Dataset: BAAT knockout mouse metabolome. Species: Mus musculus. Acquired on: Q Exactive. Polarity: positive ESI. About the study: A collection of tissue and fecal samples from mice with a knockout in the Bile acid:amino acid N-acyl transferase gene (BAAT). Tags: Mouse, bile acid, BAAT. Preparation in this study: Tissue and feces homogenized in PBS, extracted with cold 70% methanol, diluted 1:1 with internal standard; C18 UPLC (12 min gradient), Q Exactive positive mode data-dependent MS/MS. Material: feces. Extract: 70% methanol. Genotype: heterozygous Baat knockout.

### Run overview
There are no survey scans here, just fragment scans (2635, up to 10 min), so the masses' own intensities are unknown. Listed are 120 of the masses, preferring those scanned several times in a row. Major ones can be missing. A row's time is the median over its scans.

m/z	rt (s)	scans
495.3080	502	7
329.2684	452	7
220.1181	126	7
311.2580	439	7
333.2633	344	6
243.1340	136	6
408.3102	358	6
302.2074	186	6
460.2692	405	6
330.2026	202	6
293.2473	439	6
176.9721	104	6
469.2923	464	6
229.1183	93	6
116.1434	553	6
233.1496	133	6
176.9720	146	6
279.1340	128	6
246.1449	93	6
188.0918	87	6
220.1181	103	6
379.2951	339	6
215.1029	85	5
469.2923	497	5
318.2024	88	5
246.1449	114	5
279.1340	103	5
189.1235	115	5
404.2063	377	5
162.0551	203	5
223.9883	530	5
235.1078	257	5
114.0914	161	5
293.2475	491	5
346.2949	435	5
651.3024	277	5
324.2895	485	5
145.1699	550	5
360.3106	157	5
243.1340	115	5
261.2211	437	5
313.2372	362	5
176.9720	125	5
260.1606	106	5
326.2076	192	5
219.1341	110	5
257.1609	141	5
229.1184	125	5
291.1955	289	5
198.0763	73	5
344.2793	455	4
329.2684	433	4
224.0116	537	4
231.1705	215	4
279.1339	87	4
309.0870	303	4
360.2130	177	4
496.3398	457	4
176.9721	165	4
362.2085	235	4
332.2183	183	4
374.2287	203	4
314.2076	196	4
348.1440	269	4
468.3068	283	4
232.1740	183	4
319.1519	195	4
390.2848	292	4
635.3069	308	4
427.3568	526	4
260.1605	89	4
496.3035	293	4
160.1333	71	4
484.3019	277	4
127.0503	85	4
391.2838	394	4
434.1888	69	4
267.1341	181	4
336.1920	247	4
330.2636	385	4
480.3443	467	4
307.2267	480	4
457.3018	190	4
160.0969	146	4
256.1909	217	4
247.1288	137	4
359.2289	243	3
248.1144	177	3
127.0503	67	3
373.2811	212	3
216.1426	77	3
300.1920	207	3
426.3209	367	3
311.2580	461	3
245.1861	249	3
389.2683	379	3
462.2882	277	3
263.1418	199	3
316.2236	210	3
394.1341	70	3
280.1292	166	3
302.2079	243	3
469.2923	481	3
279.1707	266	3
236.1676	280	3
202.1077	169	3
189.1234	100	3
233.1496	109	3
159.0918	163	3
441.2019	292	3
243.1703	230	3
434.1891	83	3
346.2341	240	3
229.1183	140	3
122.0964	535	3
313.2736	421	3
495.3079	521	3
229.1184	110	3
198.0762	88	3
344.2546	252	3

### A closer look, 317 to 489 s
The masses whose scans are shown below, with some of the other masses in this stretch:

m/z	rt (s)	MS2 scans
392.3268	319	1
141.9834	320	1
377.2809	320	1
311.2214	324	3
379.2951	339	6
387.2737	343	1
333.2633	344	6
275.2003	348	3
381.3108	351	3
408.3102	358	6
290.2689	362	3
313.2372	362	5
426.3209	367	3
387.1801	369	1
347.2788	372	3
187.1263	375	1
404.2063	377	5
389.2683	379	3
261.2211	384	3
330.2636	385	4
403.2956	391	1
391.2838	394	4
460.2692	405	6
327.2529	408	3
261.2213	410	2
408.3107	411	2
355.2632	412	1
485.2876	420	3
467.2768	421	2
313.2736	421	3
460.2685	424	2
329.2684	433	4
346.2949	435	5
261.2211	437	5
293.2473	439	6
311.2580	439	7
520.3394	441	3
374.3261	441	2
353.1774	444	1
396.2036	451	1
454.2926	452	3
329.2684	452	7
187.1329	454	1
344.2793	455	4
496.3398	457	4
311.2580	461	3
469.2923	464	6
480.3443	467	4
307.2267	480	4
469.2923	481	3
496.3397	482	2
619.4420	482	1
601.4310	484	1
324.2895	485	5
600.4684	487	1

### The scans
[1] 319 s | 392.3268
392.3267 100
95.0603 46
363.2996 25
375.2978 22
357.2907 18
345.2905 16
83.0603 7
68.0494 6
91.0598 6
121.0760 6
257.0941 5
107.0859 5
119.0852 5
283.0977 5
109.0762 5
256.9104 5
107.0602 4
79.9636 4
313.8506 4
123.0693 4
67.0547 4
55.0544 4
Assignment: Best ion formula, uncertain: C23H42N3O2+.
Annotated peaks: 55.0544 C4H7+; 67.0547 C5H7+; 68.0494 C4H6N+; 83.0603 C4H7N2+; 95.0603 C5H7N2+; 107.0602 C6H7N2+; 107.0859 C8H11+; 109.0762 C6H9N2+; 119.0852 C9H11+; 121.0760 C7H9N2+; 345.2905 C22H37N2O+ (loss of CH5NO); 357.2907 C23H37N2O+ (loss of H2O + NH3); 363.2996 C22H39N2O2+ (loss of CH3N); 392.3267 C23H42N3O2+ precursor

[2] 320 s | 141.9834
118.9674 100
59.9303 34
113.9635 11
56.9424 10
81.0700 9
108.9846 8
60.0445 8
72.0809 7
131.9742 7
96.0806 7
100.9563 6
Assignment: Reads as inorganic or metal-containing ion.

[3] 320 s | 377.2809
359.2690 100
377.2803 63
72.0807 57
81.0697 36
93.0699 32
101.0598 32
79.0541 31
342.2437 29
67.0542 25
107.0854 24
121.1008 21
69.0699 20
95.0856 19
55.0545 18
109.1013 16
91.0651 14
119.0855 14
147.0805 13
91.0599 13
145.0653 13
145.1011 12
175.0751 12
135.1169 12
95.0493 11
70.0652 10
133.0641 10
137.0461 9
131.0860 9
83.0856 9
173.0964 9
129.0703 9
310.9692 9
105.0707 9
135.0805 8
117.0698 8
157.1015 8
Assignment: Ion C22H37N2O3+, likely [M+H]+ of C22H36N2O3; structure open.
Annotated peaks: 55.0545 C4H7+; 67.0542 C5H7+; 69.0699 C5H9+; 70.0652 C4H8N+; 72.0807 C4H10N+; 79.0541 C6H7+; 81.0697 C6H9+; 83.0856 C6H11+; 93.0699 C7H9+; 95.0493 C6H7O+; 95.0856 C7H11+; 101.0598 C5H9O2+; 105.0707 C8H9+; 107.0854 C8H11+; 109.1013 C8H13+; 117.0698 C9H9+; 119.0855 C9H11+; 121.1008 C9H13+; 129.0703 C10H9+; 131.0860 C10H11+; 133.0641 C9H9O+; 135.0805 C9H11O+; 135.1169 C10H15+; 145.0653 C10H9O+; 145.1011 C11H13+; 147.0805 C10H11O+; 157.1015 C12H13+; 173.0964 C12H13O+; 175.0751 C11H11O2+; 342.2437 C22H32NO2+ (loss of H2O + NH3); 359.2690 C22H35N2O2+ (loss of H2O); 377.2803 C22H37N2O3+ precursor

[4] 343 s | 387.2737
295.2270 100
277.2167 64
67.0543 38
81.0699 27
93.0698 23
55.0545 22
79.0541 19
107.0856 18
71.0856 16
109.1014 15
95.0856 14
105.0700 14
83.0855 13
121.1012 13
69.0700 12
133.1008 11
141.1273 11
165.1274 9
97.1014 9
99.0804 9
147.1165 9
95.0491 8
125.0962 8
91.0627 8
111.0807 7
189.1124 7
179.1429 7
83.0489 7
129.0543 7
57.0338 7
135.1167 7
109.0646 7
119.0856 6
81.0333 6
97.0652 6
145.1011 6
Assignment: Ion C21H39O6+, likely [M+H]+ of C21H38O6; structure open.
Annotated peaks: 55.0545 C4H7+; 57.0338 C3H5O+; 67.0543 C5H7+; 69.0700 C5H9+; 71.0856 C5H11+; 79.0541 C6H7+; 81.0333 C5H5O+; 81.0699 C6H9+; 83.0489 C5H7O+; 83.0855 C6H11+; 93.0698 C7H9+; 95.0491 C6H7O+; 95.0856 C7H11+; 97.0652 C6H9O+; 97.1014 C7H13+; 99.0804 C6H11O+; 105.0700 C8H9+; 107.0856 C8H11+; 109.0646 C7H9O+; 109.1014 C8H13+; 111.0807 C7H11O+; 119.0856 C9H11+; 121.1012 C9H13+; 125.0962 C8H13O+; 129.0543 C6H9O3+; 133.1008 C10H13+; 135.1167 C10H15+; 141.1273 C9H17O+; 145.1011 C11H13+; 147.1165 C11H15+; 165.1274 C11H17O+; 179.1429 C12H19O+; 189.1124 C9H17O4+ (loss of C12H22O2); 277.2167 C18H29O2+; 295.2270 C18H31O3+ (loss of C3H8O3)

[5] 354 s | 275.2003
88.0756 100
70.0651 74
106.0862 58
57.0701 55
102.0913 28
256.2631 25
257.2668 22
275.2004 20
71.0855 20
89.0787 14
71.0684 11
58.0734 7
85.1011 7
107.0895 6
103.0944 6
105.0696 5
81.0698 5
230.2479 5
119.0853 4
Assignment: By mass alone: 105.0696 C8H9+, 85.1011 C6H13+, 81.0698 C6H9+, 71.0855 C5H11+, 70.0651 C4H8N+, 57.0701 C4H9+. Commonly read as 70.0651 (proline immonium), though other structures fit.

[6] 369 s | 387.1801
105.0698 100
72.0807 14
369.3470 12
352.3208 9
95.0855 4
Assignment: Ion C22H27O6+, likely [M+H]+ of C22H26O6; structure open.
Annotated peaks: 95.0855 C7H11+; 105.0698 C8H9+
Candidates for C22H26O6 [M+H]+, with the chance of each: 46% Cc1ccc(C2OC3COC(c4ccc(C)cc4)OC3C(C(O)CO)O2)cc1; 7% Cc1ccccc1C1OC2COC(c3ccccc3C)OC2C(C(O)CO)O1; 4% Cc1ccc(C2OCC(C3OC(c4ccc(C)cc4)OC3C(O)CO)O2)cc1; 3% Cc1ccc(C2OCC(C(O)C(O)C3COC(c4ccc(C)cc4)O3)O2)cc1; 40% other

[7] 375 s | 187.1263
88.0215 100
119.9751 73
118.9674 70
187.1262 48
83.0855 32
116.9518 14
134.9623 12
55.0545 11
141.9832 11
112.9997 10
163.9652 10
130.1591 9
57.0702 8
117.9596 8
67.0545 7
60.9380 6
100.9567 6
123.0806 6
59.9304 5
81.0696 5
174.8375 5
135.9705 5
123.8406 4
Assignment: [M+H]+ of C9H18N2S, probably 3-cyclohexyl-1,1-dimethylthiourea, CN(C)C(=S)NC1CCCCC1.

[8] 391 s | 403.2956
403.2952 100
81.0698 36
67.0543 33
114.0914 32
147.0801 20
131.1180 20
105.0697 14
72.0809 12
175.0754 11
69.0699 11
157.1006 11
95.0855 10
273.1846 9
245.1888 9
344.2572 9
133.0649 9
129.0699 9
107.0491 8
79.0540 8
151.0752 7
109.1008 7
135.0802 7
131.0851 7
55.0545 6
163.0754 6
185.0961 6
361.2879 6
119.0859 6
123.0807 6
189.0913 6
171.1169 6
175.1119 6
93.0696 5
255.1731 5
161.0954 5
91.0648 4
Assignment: Best ion formula, uncertain: C24H39N2O3+.
Annotated peaks: 55.0545 C4H7+; 67.0543 C5H7+; 69.0699 C5H9+; 72.0809 C4H10N+; 79.0540 C6H7+; 81.0698 C6H9+; 93.0696 C7H9+; 95.0855 C7H11+; 105.0697 C8H9+; 107.0491 C7H7O+; 109.1008 C8H13+; 114.0914 C6H12NO+; 119.0859 C9H11+; 123.0807 C8H11O+; 129.0699 C10H9+; 131.0851 C10H11+; 131.1180 C6H15N2O+; 133.0649 C9H9O+; 135.0802 C9H11O+; 147.0801 C10H11O+; 151.0752 C9H11O2+; 157.1006 C12H13+; 161.0954 C11H13O+; 163.0754 C10H11O2+; 171.1169 C13H15+; 175.0754 C11H11O2+; 175.1119 C12H15O+; 185.0961 C13H13O+; 189.0913 C12H13O2+; 273.1846 C18H25O2+ (loss of C6H14N2O); 344.2572 C22H34NO2+ (loss of C2H5NO); 403.2952 C24H39N2O3+ precursor

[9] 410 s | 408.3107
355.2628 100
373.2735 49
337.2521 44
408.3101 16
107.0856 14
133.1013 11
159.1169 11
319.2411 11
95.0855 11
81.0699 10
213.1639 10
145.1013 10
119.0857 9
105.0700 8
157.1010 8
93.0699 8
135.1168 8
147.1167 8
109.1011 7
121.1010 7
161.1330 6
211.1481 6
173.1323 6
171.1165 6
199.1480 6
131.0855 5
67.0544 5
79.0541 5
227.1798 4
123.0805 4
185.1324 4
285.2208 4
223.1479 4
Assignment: [M+NH4]+ of C24H38O4; a weak lead is 7alpha-hydroxy-3-oxo-5beta-cholan-24-oate, CC(CCC(=O)O)C1CCC2C3C(O)CC4CC(=O)CCC4(C)C3CCC12C or something close to it. Likely class: Steroids and steroid derivatives.
Annotated peaks: 67.0544 C5H7+; 79.0541 C6H7+; 81.0699 C6H9+; 93.0699 C7H9+; 95.0855 C7H11+; 105.0700 C8H9+; 107.0856 C8H11+; 109.1011 C8H13+; 119.0857 C9H11+; 121.1010 C9H13+; 123.0805 C8H11O+; 131.0855 C10H11+; 133.1013 C10H13+; 135.1168 C10H15+; 145.1013 C11H13+; 147.1167 C11H15+; 157.1010 C12H13+; 159.1169 C12H15+; 161.1330 C12H17+; 171.1165 C13H15+; 173.1323 C13H17+; 185.1324 C14H17+; 199.1480 C15H19+; 211.1481 C16H19+; 213.1639 C16H21+; 223.1479 C17H19+; 319.2411 C24H31+; 337.2521 C24H33O+; 355.2628 C24H35O2+ (loss of 2 H2O + NH3); 373.2735 C24H37O3+ (loss of H2O + NH3); 408.3101 C24H42NO4+ precursor

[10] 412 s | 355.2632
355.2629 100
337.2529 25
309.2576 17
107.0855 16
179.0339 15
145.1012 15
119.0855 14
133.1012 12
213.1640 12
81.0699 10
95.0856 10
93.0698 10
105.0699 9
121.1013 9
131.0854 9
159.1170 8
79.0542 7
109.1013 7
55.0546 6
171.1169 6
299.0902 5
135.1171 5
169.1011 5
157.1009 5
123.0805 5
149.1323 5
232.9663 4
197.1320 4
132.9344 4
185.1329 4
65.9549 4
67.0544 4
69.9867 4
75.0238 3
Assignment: Comes out with scan 9, and the two masses fit one molecule, C24H38O4, as [M+NH4]+ there and [M+H-2H2O]+ here. The ion is then C24H35O2+.
Annotated peaks: 55.0546 C4H7+; 67.0544 C5H7+; 79.0542 C6H7+; 81.0699 C6H9+; 93.0698 C7H9+; 95.0856 C7H11+; 105.0699 C8H9+; 107.0855 C8H11+; 109.1013 C8H13+; 119.0855 C9H11+; 121.1013 C9H13+; 123.0805 C8H11O+; 131.0854 C10H11+; 133.1012 C10H13+; 135.1171 C10H15+; 145.1012 C11H13+; 149.1323 C11H17+; 157.1009 C12H13+ (loss of C12H22O2); 159.1170 C12H15+ (loss of C12H20O2); 169.1011 C13H13+ (loss of C11H22O2); 171.1169 C13H15+ (loss of C11H20O2); 185.1329 C14H17+ (loss of C10H18O2); 197.1320 C15H17+ (loss of C9H18O2); 213.1640 C16H21+ (loss of C8H14O2); 309.2576 C23H33+ (loss of CH2O2); 337.2529 C24H33O+ (loss of H2O); 355.2629 C24H35O2+ precursor

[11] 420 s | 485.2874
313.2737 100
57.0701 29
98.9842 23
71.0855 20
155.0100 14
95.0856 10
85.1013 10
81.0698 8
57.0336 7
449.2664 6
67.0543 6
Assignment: A weak lead: LPG 16:0, C22H45O9P, [M+H]+.
Annotated peaks: 57.0336 C3H5O+; 57.0701 C4H9+; 67.0543 C5H7+; 71.0855 C5H11+; 81.0698 C6H9+; 85.1013 C6H13+; 95.0856 C7H11+; 98.9842 H4O4P+; 155.0100 C3H8O5P+; 313.2737 C19H37O3+ (loss of C3H9O6P); 449.2664 C22H42O7P+ (loss of 2 H2O)

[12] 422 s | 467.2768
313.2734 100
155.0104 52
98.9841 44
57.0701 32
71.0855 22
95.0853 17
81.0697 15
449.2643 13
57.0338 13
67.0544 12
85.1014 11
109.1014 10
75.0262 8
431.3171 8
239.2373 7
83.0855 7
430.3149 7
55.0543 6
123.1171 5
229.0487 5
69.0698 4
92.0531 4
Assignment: Comes out with scan 11, and the two masses fit one molecule, C22H45O9P, as [M+H]+ there and [M+H-H2O]+ here. So this ion is probably C22H44O8P+.
Annotated peaks: 55.0543 C4H7+; 57.0338 C3H5O+; 57.0701 C4H9+; 67.0544 C5H7+; 69.0698 C5H9+; 71.0855 C5H11+; 81.0697 C6H9+; 83.0855 C6H11+; 85.1014 C6H13+; 95.0853 C7H11+; 98.9841 H4O4P+; 109.1014 C8H13+; 123.1171 C9H15+; 155.0104 C3H8O5P+; 239.2373 C16H31O+; 313.2734 C19H37O3+ (loss of C3H7O5P)

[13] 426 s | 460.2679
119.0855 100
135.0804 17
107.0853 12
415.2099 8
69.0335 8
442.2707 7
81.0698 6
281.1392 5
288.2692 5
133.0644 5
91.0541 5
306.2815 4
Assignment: Ion C26H38NO6+, likely [M+NH4]+ of C26H34O6; structure open. A better scan would help confirm this.
Annotated peaks: 69.0335 C4H5O+; 81.0698 C6H9+; 91.0541 C7H7+; 107.0853 C8H11+; 119.0855 C9H11+; 133.0644 C9H9O+; 135.0804 C9H11O+; 281.1392 C15H21O5+ (loss of C11H17NO); 288.2692 C20H34N+ (loss of C6H4O6); 415.2099 C24H31O6+ (loss of C2H7N)

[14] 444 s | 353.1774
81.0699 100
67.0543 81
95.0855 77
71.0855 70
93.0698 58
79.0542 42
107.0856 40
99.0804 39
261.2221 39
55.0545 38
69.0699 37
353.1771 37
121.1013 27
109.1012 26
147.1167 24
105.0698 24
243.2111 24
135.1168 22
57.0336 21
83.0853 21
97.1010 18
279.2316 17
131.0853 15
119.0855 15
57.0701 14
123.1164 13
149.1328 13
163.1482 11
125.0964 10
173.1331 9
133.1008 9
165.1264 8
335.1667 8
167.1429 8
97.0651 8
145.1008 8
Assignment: Best ion formula, uncertain: C20H22FN4O+. A better scan would help confirm this.
Annotated peaks: 55.0545 C4H7+; 57.0336 C3H5O+; 57.0701 C4H9+; 67.0543 C5H7+; 69.0699 C5H9+; 71.0855 C5H11+; 79.0542 C6H7+; 81.0699 C6H9+; 83.0853 C6H11+; 93.0698 C7H9+; 95.0855 C7H11+; 97.0651 C6H9O+; 97.1010 C7H13+; 99.0804 C6H11O+; 105.0698 C8H9+; 107.0856 C8H11+; 109.1012 C8H13+; 119.0855 C9H11+; 123.1164 C9H15+; 125.0964 C8H13O+; 131.0853 C10H11+; 133.1008 C10H13+; 135.1168 C10H15+; 145.1008 C11H13+; 147.1167 C11H15+; 163.1482 C12H19+ (loss of C8H3FN4O); 335.1667 C20H20FN4+ (loss of H2O); 353.1771 C20H22FN4O+ precursor

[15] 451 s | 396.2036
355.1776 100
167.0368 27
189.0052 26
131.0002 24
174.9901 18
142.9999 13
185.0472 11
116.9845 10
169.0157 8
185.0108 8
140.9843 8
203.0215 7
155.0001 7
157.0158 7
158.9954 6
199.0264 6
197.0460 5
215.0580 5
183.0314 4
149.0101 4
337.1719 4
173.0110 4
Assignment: Reads as metal adduct ion.

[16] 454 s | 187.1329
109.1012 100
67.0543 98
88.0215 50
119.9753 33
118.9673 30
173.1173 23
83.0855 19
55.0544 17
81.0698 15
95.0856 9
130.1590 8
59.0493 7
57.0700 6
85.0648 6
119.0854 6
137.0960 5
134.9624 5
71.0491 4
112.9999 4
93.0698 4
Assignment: Ion C10H19O3+, likely [M+H]+ of C10H18O3; structure open.
Annotated peaks: 55.0544 C4H7+ (loss of C6H12O3); 57.0700 C4H9+ (loss of C6H10O3); 59.0493 C3H7O+ (loss of C7H12O2); 67.0543 C5H7+ (loss of C5H12O3); 71.0491 C4H7O+ (loss of C6H12O2); 81.0698 C6H9+ (loss of C4H10O3); 83.0855 C6H11+ (loss of C4H8O3); 85.0648 C5H9O+ (loss of C5H10O2); 93.0698 C7H9+; 95.0856 C7H11+ (loss of C3H8O3); 109.1012 C8H13+ (loss of C2H6O3); 119.0854 C9H11+; 137.0960 C9H13O+; 173.1173 C9H17O3+ (loss of CH2)
Candidates for C10H18O3 [M+H]+, with the chance of each: 6% Methyl 9-oxononanoate, COC(=O)CCCCCCCC=O; 4% methyl 2-formyloctanoate, CCCCCCC(C=O)C(=O)OC; 90% other

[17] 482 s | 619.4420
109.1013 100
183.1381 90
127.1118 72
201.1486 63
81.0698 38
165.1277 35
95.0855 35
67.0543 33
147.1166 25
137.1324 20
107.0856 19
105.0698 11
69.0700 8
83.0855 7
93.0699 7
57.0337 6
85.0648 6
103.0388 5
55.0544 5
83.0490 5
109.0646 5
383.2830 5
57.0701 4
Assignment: Tentative formulas, best first: C33H63O10+, score 0.82. Top candidate: [M+H]+ of C33H62O10. Under C33H63O10+: assigned product ions: 201.1486 C11H21O3+, 183.1381 C11H19O2+, 165.1277 C11H17O+, 147.1166 C11H15+, 137.1324 C10H17+, 127.1118 C8H15O+, 109.1013 C8H13+, 109.0646 C7H9O+, 107.0856 C8H11+, 105.0698 C8H9+, 103.0388 C4H7O3+, 95.0855 C7H11+, 93.0699 C7H9+, 85.0648 C5H9O+, 83.0855 C6H11+, 83.0490 C5H7O+, 81.0698 C6H9+, 69.0700 C5H9+, 67.0543 C5H7+, 57.0701 C4H9+, 57.0337 C3H5O+, 55.0544 C4H7+.

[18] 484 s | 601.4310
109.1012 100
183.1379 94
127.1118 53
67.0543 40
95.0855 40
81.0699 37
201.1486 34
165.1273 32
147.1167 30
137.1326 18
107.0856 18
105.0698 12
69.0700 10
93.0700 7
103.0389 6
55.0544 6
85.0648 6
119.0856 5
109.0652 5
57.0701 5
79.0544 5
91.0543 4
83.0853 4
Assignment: Tentative formulas, best first: C33H61O9+, score 0.82. Top candidate: [M+H]+ of C33H60O9. Under C33H61O9+: assigned product ions: 201.1486 C11H21O3+, 183.1379 C11H19O2+, 165.1273 C11H17O+, 147.1167 C11H15+, 137.1326 C10H17+, 127.1118 C8H15O+, 119.0856 C9H11+, 109.1012 C8H13+, 109.0652 C7H9O+, 107.0856 C8H11+, 105.0698 C8H9+, 103.0389 C4H7O3+, 95.0855 C7H11+, 93.0700 C7H9+, 91.0543 C7H7+, 85.0648 C5H9O+, 83.0853 C6H11+, 81.0699 C6H9+, 79.0544 C6H7+, 69.0700 C5H9+, 67.0543 C5H7+, 57.0701 C4H9+, 55.0544 C4H7+.

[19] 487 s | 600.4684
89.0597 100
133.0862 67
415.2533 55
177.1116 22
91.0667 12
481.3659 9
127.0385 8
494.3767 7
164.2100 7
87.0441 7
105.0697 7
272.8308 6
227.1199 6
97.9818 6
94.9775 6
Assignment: [M+NH4]+ of C30H62O10; probably Polidocanol, CCCCCCCCCCCCOCCOCCOCCOCCOCCOCCOCCOCCOCCO or a near isomer.
Annotated peaks: 87.0441 C4H7O2+; 89.0597 C4H9O2+; 105.0697 C8H9+; 127.0385 C6H7O3+; 133.0862 C6H13O3+; 177.1116 C8H17O4+; 415.2533 C18H39O10+ (loss of C12H27N)

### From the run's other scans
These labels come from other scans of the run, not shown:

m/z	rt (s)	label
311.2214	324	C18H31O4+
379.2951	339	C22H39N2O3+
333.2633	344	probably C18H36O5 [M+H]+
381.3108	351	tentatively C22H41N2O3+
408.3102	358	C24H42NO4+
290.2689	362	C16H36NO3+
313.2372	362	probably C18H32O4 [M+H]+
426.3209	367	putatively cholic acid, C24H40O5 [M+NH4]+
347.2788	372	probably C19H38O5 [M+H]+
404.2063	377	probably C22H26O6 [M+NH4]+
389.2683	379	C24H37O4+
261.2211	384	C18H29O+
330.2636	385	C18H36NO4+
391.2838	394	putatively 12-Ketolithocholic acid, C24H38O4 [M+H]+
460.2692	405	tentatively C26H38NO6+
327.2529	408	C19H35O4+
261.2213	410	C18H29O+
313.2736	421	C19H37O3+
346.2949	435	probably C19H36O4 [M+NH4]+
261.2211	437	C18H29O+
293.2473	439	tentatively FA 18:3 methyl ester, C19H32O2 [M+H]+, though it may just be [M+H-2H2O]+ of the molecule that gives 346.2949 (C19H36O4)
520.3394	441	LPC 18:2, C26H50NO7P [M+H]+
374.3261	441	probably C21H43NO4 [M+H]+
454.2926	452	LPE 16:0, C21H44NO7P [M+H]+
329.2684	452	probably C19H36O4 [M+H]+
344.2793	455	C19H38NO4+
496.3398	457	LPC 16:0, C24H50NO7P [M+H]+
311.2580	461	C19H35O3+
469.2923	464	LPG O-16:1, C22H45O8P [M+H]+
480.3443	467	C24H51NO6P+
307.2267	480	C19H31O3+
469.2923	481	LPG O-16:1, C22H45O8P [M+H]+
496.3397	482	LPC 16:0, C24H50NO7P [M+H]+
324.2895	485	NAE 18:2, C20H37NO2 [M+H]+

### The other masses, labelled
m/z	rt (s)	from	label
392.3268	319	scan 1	tentatively C23H42N3O2+
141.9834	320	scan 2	probably an inorganic or metal-containing ion
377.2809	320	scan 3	probably C22H36N2O3 [M+H]+
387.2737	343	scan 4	probably C21H38O6 [M+H]+
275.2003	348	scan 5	unlabelled
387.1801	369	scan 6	probably C22H26O6 [M+H]+
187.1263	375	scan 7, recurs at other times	likely 3-cyclohexyl-1,1-dimethylthiourea, C9H18N2S [M+H]+ (perhaps background, or a peak's tail)
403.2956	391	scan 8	tentatively C24H39N2O3+
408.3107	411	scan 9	tentatively 7alpha-hydroxy-3-oxo-5beta-cholan-24-oate or an isomer, C24H38O4 [M+NH4]+
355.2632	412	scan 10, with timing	probably [M+H-2H2O]+ of the molecule that gives 408.3107 (tentatively 7alpha-hydroxy-3-oxo-5beta-cholan-24-oate or an isomer)
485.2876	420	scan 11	tentatively LPG 16:0, C22H45O9P [M+H]+
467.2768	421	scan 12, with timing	probably [M+H-H2O]+ of the molecule that gives 485.2876 (tentatively LPG 16:0)
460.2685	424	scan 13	probably C26H34O6 [M+NH4]+
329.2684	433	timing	probably [M+H]+ of the molecule that gives 346.2949 (C19H36O4)
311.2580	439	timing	probably [M+H-H2O]+ of the molecule that gives 346.2949 (C19H36O4)
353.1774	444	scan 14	tentatively C20H22FN4O+
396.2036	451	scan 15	probably a metal adduct ion
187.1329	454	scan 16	probably C10H18O3 [M+H]+
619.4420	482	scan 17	unlabelled
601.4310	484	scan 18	unlabelled
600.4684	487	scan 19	likely Polidocanol or an isomer, C30H62O10 [M+NH4]+, usually a lab contaminant

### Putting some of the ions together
- At 411 s, 2 masses probably come from one molecule, tentatively 7alpha-hydroxy-3-oxo-5beta-cholan-24-oate or an isomer (C24H38O4): 408.3107 [M+NH4]+ and 355.2632 [M+H-2H2O]+.
- At 420 s, 2 masses probably come from one molecule, tentatively LPG 16:0 (C22H45O9P): 485.2876 [M+H]+ and 467.2768 [M+H-H2O]+.
- At 435 s, 3 masses probably come from one molecule, C19H36O4: 346.2949 [M+NH4]+, 329.2684 [M+H]+ and 311.2580 [M+H-H2O]+.